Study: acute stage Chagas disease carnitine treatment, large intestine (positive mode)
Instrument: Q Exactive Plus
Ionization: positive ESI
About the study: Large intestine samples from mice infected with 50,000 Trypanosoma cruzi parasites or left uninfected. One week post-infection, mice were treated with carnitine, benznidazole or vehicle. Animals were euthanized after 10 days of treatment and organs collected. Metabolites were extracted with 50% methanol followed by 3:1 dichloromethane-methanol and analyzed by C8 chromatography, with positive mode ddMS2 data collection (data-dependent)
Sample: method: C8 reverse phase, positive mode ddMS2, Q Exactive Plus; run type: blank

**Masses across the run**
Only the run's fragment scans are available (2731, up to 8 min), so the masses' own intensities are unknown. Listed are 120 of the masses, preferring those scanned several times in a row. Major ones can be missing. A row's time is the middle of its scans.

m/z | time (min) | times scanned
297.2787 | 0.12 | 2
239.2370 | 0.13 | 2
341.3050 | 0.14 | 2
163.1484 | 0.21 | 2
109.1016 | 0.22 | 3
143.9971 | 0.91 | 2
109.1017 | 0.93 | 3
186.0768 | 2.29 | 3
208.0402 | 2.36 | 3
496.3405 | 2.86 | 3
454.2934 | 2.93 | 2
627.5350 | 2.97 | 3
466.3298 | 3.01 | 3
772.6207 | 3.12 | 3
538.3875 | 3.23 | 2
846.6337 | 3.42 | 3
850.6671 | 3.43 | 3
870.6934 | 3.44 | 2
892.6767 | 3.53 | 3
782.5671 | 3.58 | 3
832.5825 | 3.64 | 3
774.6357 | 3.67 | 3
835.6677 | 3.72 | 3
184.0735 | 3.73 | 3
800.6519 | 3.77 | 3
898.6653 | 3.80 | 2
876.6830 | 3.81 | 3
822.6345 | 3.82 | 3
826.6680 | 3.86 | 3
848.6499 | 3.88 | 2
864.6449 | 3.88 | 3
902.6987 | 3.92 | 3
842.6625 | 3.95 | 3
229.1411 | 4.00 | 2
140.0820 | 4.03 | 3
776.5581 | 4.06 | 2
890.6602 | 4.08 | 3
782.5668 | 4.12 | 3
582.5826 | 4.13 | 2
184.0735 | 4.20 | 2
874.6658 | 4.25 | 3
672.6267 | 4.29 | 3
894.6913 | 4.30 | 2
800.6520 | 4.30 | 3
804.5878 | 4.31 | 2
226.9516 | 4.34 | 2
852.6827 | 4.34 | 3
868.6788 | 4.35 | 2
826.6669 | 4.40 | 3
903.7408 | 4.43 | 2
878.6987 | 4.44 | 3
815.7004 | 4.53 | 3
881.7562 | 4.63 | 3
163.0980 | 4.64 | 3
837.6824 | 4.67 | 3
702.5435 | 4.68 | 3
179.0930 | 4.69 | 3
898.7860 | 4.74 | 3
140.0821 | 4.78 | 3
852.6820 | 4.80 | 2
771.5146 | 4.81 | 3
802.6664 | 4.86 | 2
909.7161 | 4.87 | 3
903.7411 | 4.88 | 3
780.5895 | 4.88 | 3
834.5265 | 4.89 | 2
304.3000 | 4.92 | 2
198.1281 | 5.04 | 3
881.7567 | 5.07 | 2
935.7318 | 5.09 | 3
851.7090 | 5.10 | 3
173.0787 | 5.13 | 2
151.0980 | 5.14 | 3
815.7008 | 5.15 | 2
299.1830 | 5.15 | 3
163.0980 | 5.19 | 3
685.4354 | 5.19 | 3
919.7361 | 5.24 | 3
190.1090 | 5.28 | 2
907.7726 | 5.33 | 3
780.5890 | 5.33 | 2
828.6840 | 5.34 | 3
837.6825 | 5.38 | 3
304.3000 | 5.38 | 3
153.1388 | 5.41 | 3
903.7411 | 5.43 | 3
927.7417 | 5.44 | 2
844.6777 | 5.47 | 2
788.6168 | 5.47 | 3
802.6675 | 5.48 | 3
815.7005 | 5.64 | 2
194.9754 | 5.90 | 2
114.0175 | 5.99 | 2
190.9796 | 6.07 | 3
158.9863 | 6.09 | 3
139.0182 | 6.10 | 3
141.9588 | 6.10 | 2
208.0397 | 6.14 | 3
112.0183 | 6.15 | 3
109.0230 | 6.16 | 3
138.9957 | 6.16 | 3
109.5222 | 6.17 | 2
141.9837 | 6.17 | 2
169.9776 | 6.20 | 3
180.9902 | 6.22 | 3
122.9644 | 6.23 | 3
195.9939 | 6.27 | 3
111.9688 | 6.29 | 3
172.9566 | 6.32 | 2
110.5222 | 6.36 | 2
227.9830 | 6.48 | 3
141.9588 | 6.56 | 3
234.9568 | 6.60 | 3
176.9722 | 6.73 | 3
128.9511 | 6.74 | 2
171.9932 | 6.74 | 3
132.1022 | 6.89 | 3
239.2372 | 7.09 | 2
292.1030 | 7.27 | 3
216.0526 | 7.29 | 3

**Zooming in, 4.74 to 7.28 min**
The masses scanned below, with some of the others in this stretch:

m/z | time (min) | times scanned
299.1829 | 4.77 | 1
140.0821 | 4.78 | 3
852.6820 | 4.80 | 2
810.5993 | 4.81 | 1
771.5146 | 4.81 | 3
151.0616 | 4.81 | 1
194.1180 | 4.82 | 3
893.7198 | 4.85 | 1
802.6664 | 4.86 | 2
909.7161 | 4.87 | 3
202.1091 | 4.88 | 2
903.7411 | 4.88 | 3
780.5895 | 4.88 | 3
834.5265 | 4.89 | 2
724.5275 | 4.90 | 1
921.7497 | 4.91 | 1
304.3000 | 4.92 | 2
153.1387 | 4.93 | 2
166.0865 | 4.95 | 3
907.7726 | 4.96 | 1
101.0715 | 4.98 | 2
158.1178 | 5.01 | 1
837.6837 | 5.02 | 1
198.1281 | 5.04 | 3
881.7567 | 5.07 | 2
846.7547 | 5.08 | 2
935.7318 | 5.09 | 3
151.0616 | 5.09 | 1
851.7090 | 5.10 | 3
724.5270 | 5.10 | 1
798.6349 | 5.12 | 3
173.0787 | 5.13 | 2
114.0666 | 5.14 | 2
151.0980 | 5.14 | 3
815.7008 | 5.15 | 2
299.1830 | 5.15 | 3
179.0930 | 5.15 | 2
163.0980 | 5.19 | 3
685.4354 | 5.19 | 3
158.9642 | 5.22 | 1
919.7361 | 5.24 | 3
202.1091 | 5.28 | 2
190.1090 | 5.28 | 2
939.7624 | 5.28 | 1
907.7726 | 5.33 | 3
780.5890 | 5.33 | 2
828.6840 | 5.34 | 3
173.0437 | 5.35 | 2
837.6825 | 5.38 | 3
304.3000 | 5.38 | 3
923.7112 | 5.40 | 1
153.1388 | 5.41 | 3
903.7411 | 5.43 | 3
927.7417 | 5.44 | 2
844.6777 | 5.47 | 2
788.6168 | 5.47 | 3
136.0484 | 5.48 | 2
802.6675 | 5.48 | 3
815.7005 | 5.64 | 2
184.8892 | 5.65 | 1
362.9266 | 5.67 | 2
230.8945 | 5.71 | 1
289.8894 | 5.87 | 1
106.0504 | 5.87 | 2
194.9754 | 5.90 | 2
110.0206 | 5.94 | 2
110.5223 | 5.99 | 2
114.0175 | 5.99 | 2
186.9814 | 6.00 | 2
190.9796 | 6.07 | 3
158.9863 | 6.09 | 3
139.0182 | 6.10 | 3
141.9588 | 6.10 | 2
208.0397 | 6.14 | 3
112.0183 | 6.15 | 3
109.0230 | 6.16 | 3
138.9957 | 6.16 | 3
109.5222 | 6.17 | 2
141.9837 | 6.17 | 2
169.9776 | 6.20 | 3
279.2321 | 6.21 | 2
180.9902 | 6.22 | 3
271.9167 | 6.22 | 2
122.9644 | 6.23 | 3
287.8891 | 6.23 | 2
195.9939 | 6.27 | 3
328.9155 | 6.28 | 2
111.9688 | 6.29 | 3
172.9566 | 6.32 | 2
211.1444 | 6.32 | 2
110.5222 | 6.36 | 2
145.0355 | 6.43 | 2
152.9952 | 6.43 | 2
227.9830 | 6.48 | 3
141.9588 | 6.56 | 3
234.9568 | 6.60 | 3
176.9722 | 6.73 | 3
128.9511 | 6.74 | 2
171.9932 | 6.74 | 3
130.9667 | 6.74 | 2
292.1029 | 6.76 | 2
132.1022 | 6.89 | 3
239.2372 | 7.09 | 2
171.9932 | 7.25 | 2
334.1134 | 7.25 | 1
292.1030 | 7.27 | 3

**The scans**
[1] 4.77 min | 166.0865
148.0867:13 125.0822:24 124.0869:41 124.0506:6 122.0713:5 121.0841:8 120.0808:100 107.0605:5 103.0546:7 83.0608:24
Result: [M+H]+ of C9H11NO2, probably Phenylalanine, NC(Cc1ccccc1)C(=O)O.

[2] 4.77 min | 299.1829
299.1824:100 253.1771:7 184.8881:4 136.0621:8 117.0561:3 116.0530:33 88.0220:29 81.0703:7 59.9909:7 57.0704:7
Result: Losses from the precursor: CH2O2 to 253.1771. Low-mass fragments fit 136.0621 C5H6N5+, 81.0703 C6H9+, 57.0704 C4H9+. Possible markers: 136.0621 (protonated adenine).

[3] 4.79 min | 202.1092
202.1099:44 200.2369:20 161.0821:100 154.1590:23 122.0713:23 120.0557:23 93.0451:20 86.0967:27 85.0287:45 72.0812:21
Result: Ion formula C10H12N5+; adduct and structure open. A better scan would help confirm this. (p = 0.94).
Annotated peaks:
  202.1099: precursor
  161.0821: C8H9N4+
  122.0713: C6H8N3+
  120.0557: C6H6N3+
  93.0451: C5H5N2+

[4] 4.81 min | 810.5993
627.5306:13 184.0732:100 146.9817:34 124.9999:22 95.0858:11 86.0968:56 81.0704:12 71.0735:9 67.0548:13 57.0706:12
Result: Likely formula C46H84NO8P ([M+H]+, ion C46H85NO8P+). A better scan would help confirm this. (p = 0.77).
Annotated peaks:
  184.0732: C5H15NO4P+
  124.9999: C2H6O4P+
  95.0858: C7H11+
  86.0968: C5H12N+
  81.0704: C6H9+
  67.0548: C5H7+
  57.0706: C4H9+

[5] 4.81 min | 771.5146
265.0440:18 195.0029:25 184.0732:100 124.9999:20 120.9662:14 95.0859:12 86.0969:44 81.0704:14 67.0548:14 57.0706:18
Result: Low-mass fragments fit 95.0859 C7H11+, 86.0969 C5H12N+, 81.0704 C6H9+, 67.0548 C5H7+.

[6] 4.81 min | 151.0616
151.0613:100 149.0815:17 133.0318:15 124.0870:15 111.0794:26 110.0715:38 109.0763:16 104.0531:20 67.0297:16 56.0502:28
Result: Best ion formula, uncertain: C6H7N4O+.

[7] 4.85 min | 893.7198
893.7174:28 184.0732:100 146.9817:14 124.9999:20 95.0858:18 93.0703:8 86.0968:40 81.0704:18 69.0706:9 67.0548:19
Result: Low-mass fragments fit 95.0858 C7H11+, 93.0703 C7H9+, 86.0968 C5H12N+, 81.0704 C6H9+, 69.0706 C5H9+, 67.0548 C5H7+.

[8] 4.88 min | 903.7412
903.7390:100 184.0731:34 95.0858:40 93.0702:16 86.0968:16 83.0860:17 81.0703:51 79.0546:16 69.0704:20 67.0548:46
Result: Low-mass fragments fit 95.0858 C7H11+, 93.0702 C7H9+, 86.0968 C5H12N+, 83.0860 C6H11+, 81.0703 C6H9+, 79.0546 C6H7+, 69.0704 C5H9+, 67.0548 C5H7+.

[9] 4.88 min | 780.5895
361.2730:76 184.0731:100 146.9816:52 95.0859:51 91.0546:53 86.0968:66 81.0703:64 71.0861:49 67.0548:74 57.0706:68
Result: Best ion formula, uncertain: C45H83NO7P+. A better scan would help confirm this. (p = 0.56).
Annotated peaks:
  184.0731: C5H15NO4P+
  95.0859: C7H11+
  91.0546: C7H7+
  86.0968: C5H12N+
  81.0703: C6H9+
  71.0861: C5H11+
  67.0548: C5H7+
  57.0706: C4H9+

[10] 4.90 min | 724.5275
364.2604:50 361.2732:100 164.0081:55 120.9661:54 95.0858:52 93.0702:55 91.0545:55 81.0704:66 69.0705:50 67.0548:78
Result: Ion formula C41H75NO7P+; adduct and structure open. (p = 1.00).
Annotated peaks:
  364.2604: C22H36O4+•
  95.0858: C7H11+
  93.0702: C7H9+
  91.0545: C7H7+
  81.0704: C6H9+
  69.0705: C5H9+
  67.0548: C5H7+

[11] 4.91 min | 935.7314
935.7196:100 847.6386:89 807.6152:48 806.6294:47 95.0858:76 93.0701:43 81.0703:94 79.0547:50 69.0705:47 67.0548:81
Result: Low-mass fragments fit 95.0858 C7H11+, 93.0701 C7H9+, 81.0703 C6H9+, 79.0547 C6H7+, 69.0705 C5H9+, 67.0548 C5H7+.

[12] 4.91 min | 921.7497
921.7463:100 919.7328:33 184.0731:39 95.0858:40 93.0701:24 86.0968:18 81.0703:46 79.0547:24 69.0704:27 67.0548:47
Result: Low-mass fragments fit 95.0858 C7H11+, 93.0701 C7H9+, 86.0968 C5H12N+, 81.0703 C6H9+, 79.0547 C6H7+, 69.0704 C5H9+, 67.0548 C5H7+.

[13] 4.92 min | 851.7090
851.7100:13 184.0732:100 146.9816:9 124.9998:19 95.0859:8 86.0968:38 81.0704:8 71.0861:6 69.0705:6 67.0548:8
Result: Low-mass fragments fit 95.0859 C7H11+, 86.0968 C5H12N+, 81.0704 C6H9+, 71.0861 C5H11+, 69.0705 C5H9+, 67.0548 C5H7+.

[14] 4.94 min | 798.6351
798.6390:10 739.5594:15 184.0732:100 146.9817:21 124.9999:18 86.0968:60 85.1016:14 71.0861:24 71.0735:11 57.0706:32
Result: Probably PC O-38:3, C46H88NO7P, as [M+H]+. A better scan would help confirm this. (p = 0.84).
Annotated peaks:
  798.6390: precursor
  184.0732: C5H15NO4P+
  124.9999: C2H6O4P+
  86.0968: C5H12N+
  85.1016: C6H13+
  71.0861: C5H11+
  57.0706: C4H9+

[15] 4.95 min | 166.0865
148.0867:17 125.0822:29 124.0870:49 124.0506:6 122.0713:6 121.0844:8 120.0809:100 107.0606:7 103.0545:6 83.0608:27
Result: [M+H]+ of C9H11NO2, probably Phenylalanine, NC(Cc1ccccc1)C(=O)O.

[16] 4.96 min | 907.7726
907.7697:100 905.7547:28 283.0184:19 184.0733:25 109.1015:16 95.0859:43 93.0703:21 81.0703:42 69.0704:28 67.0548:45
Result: Low-mass fragments fit 109.1015 C8H13+, 95.0859 C7H11+, 93.0703 C7H9+, 81.0703 C6H9+, 69.0704 C5H9+, 67.0548 C5H7+.

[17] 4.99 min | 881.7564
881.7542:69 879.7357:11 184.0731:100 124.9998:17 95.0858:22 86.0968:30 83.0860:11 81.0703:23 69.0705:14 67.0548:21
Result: Low-mass fragments fit 95.0858 C7H11+, 86.0968 C5H12N+, 83.0860 C6H11+, 81.0703 C6H9+, 69.0705 C5H9+, 67.0548 C5H7+.

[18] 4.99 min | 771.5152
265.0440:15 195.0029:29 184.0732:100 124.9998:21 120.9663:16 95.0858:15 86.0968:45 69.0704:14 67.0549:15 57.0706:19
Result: Low-mass fragments fit 95.0858 C7H11+, 86.0968 C5H12N+, 69.0704 C5H9+, 67.0549 C5H7+.

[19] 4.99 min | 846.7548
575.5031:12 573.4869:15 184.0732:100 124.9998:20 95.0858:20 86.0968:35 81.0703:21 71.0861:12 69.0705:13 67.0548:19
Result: Low-mass fragments fit 95.0858 C7H11+, 86.0968 C5H12N+, 81.0703 C6H9+, 71.0861 C5H11+, 69.0705 C5H9+, 67.0548 C5H7+.

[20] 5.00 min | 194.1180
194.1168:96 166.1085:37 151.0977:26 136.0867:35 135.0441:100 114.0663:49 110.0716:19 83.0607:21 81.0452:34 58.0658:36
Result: Likely formula C11H15NO2 ([M+H]+, ion C11H16NO2+).

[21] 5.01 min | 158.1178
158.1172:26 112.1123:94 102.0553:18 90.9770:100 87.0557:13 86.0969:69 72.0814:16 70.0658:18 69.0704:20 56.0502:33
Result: Likely formula C8H15NO2 ([M+H]+, ion C8H16NO2+). (p = 0.87).
Structure candidates for C8H15NO2 [M+H]+, most likely first:
  2-(ethenylamino)-4-methylpentanoic acid, C=CNC(CC(C)C)C(=O)O (0.13)
  2-methyl-4-(2-methylpropyl)-1,3-oxazolidin-5-one, CC(C)CC1NC(C)OC1=O (0.12)
  other (0.75)
Annotated peaks:
  158.1172: precursor
  112.1123: C7H14N+
  102.0553: C4H8NO2+
  86.0969: C5H12N+
  72.0814: C4H10N+
  70.0658: C4H8N+
  69.0704: C5H9+
  56.0502: C3H6N+

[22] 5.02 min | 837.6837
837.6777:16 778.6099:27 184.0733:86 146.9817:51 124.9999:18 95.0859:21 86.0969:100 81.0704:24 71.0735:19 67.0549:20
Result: Probably SM 42:1;O2, C47H95N2O6P, as [M+Na]+. This ion alone may not settle the call. (p = 0.84).
Annotated peaks:
  837.6777: precursor
  778.6099: C44H86NNaO6P+
  146.9817: C2H5NaO4P+
  95.0859: C7H11+
  86.0969: C5H12N+
  81.0704: C6H9+
  67.0549: C5H7+

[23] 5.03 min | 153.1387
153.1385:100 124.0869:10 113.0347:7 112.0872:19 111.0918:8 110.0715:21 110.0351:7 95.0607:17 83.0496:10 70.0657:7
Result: Best ion formula, uncertain: C9H17N2+. A better scan would help confirm this.

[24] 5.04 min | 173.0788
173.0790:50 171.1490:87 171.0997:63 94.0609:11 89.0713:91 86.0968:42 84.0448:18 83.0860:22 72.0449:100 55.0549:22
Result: No confident match or formula.

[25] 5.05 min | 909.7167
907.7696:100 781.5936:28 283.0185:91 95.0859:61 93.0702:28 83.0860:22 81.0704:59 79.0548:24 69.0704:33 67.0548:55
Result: Low-mass fragments fit 95.0859 C7H11+, 93.0702 C7H9+, 83.0860 C6H11+, 81.0704 C6H9+, 79.0548 C6H7+, 69.0704 C5H9+, 67.0548 C5H7+.

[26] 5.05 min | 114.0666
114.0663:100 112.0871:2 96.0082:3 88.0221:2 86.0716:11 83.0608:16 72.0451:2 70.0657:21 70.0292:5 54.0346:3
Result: Ion formula C4H8N3O+; adduct and structure open.

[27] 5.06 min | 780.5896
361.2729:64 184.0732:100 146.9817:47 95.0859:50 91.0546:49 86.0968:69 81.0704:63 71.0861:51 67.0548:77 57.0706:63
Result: Best ion formula, uncertain: C45H83NO7P+. A better scan would help confirm this. (p = 0.71).
Annotated peaks:
  184.0732: C5H15NO4P+
  95.0859: C7H11+
  91.0546: C7H7+
  86.0968: C5H12N+
  81.0704: C6H9+
  71.0861: C5H11+
  67.0548: C5H7+
  57.0706: C4H9+

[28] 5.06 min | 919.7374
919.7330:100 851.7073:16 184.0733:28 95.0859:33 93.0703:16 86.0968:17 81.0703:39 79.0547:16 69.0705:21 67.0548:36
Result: Low-mass fragments fit 95.0859 C7H11+, 93.0703 C7H9+, 86.0968 C5H12N+, 81.0703 C6H9+, 79.0547 C6H7+, 69.0705 C5H9+, 67.0548 C5H7+.

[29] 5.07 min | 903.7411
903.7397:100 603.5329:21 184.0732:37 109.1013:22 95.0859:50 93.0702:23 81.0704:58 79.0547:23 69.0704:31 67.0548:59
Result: Low-mass fragments fit 109.1013 C8H13+, 95.0859 C7H11+, 93.0702 C7H9+, 81.0704 C6H9+, 79.0547 C6H7+, 69.0704 C5H9+, 67.0548 C5H7+.

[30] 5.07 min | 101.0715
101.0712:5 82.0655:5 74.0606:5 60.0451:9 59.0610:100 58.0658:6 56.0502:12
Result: Likely formula C4H8N2O ([M+H]+, ion C4H9N2O+). (p = 0.81).
Annotated peaks:
  101.0712: precursor
  74.0606: C3H8NO+
  60.0451: C2H6NO+
  59.0610: C2H7N2+
  58.0658: C3H8N+
  56.0502: C3H6N+

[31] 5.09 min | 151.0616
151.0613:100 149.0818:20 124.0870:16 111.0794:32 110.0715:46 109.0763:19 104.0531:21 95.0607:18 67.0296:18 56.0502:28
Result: Best ion formula, uncertain: C6H7N4O+.

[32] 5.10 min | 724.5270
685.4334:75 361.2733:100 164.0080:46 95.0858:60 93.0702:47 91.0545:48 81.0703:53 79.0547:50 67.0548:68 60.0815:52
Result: Probably PE O-34:2, C39H76NO7P, as [M+Na]+. This ion alone may not settle the call. (p = 0.76).
Annotated peaks:
  361.2733: C21H38NaO3+
  164.0080: C2H8NNaO4P+
  95.0858: C7H11+
  93.0702: C7H9+
  91.0545: C7H7+
  81.0703: C6H9+
  79.0547: C6H7+
  67.0548: C5H7+
  60.0815: C3H10N+

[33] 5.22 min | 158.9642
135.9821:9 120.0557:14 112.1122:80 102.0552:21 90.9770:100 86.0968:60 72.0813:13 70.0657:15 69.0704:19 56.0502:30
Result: Unassigned.

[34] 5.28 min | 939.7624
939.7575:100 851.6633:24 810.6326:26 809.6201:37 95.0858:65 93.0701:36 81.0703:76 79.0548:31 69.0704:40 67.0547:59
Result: Low-mass fragments fit 95.0858 C7H11+, 93.0701 C7H9+, 81.0703 C6H9+, 79.0548 C6H7+, 69.0704 C5H9+, 67.0547 C5H7+.

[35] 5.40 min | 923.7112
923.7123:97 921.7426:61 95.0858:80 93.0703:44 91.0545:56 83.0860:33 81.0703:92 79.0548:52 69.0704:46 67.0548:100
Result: Low-mass fragments fit 95.0858 C7H11+, 93.0703 C7H9+, 91.0545 C7H7+, 83.0860 C6H11+, 81.0703 C6H9+, 79.0548 C6H7+, 69.0704 C5H9+, 67.0548 C5H7+. Possible markers: 91.0545 (benzyl or tropylium).

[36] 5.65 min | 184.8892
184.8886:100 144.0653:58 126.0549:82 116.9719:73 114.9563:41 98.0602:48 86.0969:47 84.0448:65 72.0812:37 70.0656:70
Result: Unassigned.

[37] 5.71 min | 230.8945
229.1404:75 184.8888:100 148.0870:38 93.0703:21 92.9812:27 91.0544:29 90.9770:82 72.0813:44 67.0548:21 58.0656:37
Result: Losses from the precursor: CH2O2 to 184.8888.

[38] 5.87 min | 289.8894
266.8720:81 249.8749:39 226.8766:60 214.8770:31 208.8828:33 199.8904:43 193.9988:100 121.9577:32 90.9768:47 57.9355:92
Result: Reads as inorganic or metal-containing ion. (p = 0.65)

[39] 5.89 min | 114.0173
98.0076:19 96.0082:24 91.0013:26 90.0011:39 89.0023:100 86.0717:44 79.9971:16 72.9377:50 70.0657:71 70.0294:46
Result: Low-mass fragments fit 96.0082 C4H2NO2+, 70.0294 C3H4NO+.

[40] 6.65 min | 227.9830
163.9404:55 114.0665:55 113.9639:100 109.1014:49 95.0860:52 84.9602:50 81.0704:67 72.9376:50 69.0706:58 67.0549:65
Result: Likely iron adduct ion: FeC6H8N2O4+. A better scan would help confirm this. (p = 0.80)

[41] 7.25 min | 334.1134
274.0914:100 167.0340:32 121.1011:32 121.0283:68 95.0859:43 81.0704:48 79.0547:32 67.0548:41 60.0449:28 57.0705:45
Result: Ion formula C13H20NO9+; adduct and structure open. (p = 0.96).
Structure candidates, most likely first:
  5-N-Acetyl-9-O-acetyl-2-deoxy-2,3-didehydro-neuraminic acid, CC(=O)NC1C(O)C=C(C(=O)O)OC1C(O)C(O)COC(C)=O as [M+H]+ (0.05)
  N-Acetyl-9-O-acetylneuraminic acid, CC(=O)NC1C(O)CC(O)(C(=O)O)OC1C(O)C(O)COC(C)=O as [M+H-H2O]+ (0.05)
  CC(=O)NC1C(O)CC(OC(C)=O)(C(=O)O)OC1C(O)C(O)CO as [M+H-H2O]+ (0.03)
  other (0.87)
Annotated peaks:
  167.0340: C8H7O4+
  121.0283: C7H5O2+
  95.0859: C7H11+
  81.0704: C6H9+
  79.0547: C6H7+
  67.0548: C5H7+
  60.0449: C2H6NO+
  57.0705: C4H9+

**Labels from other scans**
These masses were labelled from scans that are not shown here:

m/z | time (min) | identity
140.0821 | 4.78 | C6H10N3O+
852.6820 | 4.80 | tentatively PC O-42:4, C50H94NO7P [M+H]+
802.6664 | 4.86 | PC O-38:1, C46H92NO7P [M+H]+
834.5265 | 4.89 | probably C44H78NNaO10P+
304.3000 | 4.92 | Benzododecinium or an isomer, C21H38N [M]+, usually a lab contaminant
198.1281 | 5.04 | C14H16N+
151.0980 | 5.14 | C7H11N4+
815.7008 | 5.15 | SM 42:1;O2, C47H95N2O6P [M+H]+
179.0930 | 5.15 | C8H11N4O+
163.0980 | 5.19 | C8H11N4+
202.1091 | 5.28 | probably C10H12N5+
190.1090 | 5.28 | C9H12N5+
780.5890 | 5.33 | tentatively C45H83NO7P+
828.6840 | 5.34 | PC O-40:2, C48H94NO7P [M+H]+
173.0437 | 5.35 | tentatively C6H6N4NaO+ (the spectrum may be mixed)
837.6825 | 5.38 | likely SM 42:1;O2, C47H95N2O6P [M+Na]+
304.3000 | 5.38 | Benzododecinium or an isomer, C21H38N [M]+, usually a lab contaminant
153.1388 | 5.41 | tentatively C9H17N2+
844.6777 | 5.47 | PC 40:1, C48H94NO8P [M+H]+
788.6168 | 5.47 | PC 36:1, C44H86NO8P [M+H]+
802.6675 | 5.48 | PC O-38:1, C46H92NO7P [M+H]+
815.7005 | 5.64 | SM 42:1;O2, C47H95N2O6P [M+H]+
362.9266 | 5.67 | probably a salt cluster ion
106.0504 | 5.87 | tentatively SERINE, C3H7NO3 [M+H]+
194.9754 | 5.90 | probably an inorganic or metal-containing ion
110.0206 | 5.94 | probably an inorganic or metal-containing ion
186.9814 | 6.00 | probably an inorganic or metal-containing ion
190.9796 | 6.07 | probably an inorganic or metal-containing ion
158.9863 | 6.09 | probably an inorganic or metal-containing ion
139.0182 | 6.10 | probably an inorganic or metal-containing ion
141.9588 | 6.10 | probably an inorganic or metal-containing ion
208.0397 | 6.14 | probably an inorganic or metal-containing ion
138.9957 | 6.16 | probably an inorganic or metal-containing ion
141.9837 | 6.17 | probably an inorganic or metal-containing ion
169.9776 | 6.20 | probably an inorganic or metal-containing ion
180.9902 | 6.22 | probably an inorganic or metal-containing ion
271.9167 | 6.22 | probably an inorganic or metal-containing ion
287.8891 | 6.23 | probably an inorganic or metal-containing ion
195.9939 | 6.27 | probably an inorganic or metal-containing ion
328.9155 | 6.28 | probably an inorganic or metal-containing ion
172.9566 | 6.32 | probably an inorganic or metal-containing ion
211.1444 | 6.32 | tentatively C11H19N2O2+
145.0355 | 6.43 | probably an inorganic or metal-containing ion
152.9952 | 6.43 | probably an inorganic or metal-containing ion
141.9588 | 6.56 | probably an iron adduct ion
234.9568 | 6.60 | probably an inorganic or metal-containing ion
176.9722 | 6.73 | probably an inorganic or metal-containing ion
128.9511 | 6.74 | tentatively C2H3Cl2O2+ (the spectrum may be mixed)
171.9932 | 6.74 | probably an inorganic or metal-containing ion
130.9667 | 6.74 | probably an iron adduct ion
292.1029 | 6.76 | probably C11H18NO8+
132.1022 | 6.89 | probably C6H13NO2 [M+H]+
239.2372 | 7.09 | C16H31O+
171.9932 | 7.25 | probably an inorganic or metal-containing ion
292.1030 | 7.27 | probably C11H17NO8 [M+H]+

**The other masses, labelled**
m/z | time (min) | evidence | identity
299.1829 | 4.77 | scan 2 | unassigned
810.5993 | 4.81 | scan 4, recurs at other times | probably C46H84NO8P [M+H]+ (perhaps background, or a peak's tail)
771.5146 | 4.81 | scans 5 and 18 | unassigned
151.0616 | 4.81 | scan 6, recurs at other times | tentatively C6H7N4O+ (perhaps background, or a peak's tail)
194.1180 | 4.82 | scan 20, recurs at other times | probably C11H15NO2 [M+H]+ (perhaps background, or a peak's tail)
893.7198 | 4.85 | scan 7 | unassigned
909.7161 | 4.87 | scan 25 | unassigned
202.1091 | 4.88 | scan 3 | probably C10H12N5+
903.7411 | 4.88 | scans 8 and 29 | unassigned
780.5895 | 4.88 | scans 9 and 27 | tentatively C45H83NO7P+
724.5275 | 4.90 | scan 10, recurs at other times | C41H75NO7P+ (perhaps background, or a peak's tail)
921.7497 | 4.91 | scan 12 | unassigned
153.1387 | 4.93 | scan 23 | tentatively C9H17N2+
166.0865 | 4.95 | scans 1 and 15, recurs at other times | likely Phenylalanine, C9H11NO2 [M+H]+ (perhaps background, or a peak's tail)
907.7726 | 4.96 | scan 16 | unassigned
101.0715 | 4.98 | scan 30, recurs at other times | probably C4H8N2O [M+H]+ (perhaps background, or a peak's tail)
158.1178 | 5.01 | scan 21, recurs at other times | probably C8H15NO2 [M+H]+ (perhaps background, or a peak's tail)
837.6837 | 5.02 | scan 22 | likely SM 42:1;O2, C47H95N2O6P [M+Na]+
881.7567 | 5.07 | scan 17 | unassigned
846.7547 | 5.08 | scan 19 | unassigned
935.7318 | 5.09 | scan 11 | unassigned
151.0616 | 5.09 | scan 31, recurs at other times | tentatively C6H7N4O+ (perhaps background, or a peak's tail)
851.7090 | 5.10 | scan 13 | unassigned
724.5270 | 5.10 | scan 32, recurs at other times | likely PE O-34:2, C39H76NO7P [M+Na]+ (perhaps background, or a peak's tail)
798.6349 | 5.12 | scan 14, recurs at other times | likely PC O-38:3, C46H88NO7P [M+H]+ (perhaps background, or a peak's tail)
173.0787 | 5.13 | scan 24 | unassigned
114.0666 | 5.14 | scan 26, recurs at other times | probably C4H8N3O+ (perhaps background, or a peak's tail)
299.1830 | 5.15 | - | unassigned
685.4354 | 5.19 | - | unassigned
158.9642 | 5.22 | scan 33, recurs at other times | unassigned (perhaps background, or a peak's tail)
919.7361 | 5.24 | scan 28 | unassigned
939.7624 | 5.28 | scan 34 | unassigned
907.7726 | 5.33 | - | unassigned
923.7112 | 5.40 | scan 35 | unassigned
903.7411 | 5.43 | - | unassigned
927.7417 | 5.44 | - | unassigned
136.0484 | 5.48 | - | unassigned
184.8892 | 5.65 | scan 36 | unassigned
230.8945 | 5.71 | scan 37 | unassigned
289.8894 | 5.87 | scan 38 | probably an inorganic or metal-containing ion
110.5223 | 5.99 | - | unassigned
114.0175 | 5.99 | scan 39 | unassigned
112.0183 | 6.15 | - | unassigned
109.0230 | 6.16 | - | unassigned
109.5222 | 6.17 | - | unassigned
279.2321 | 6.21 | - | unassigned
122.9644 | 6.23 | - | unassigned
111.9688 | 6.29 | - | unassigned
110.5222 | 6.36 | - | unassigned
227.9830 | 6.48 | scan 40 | probably an iron adduct ion
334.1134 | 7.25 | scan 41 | C13H20NO9+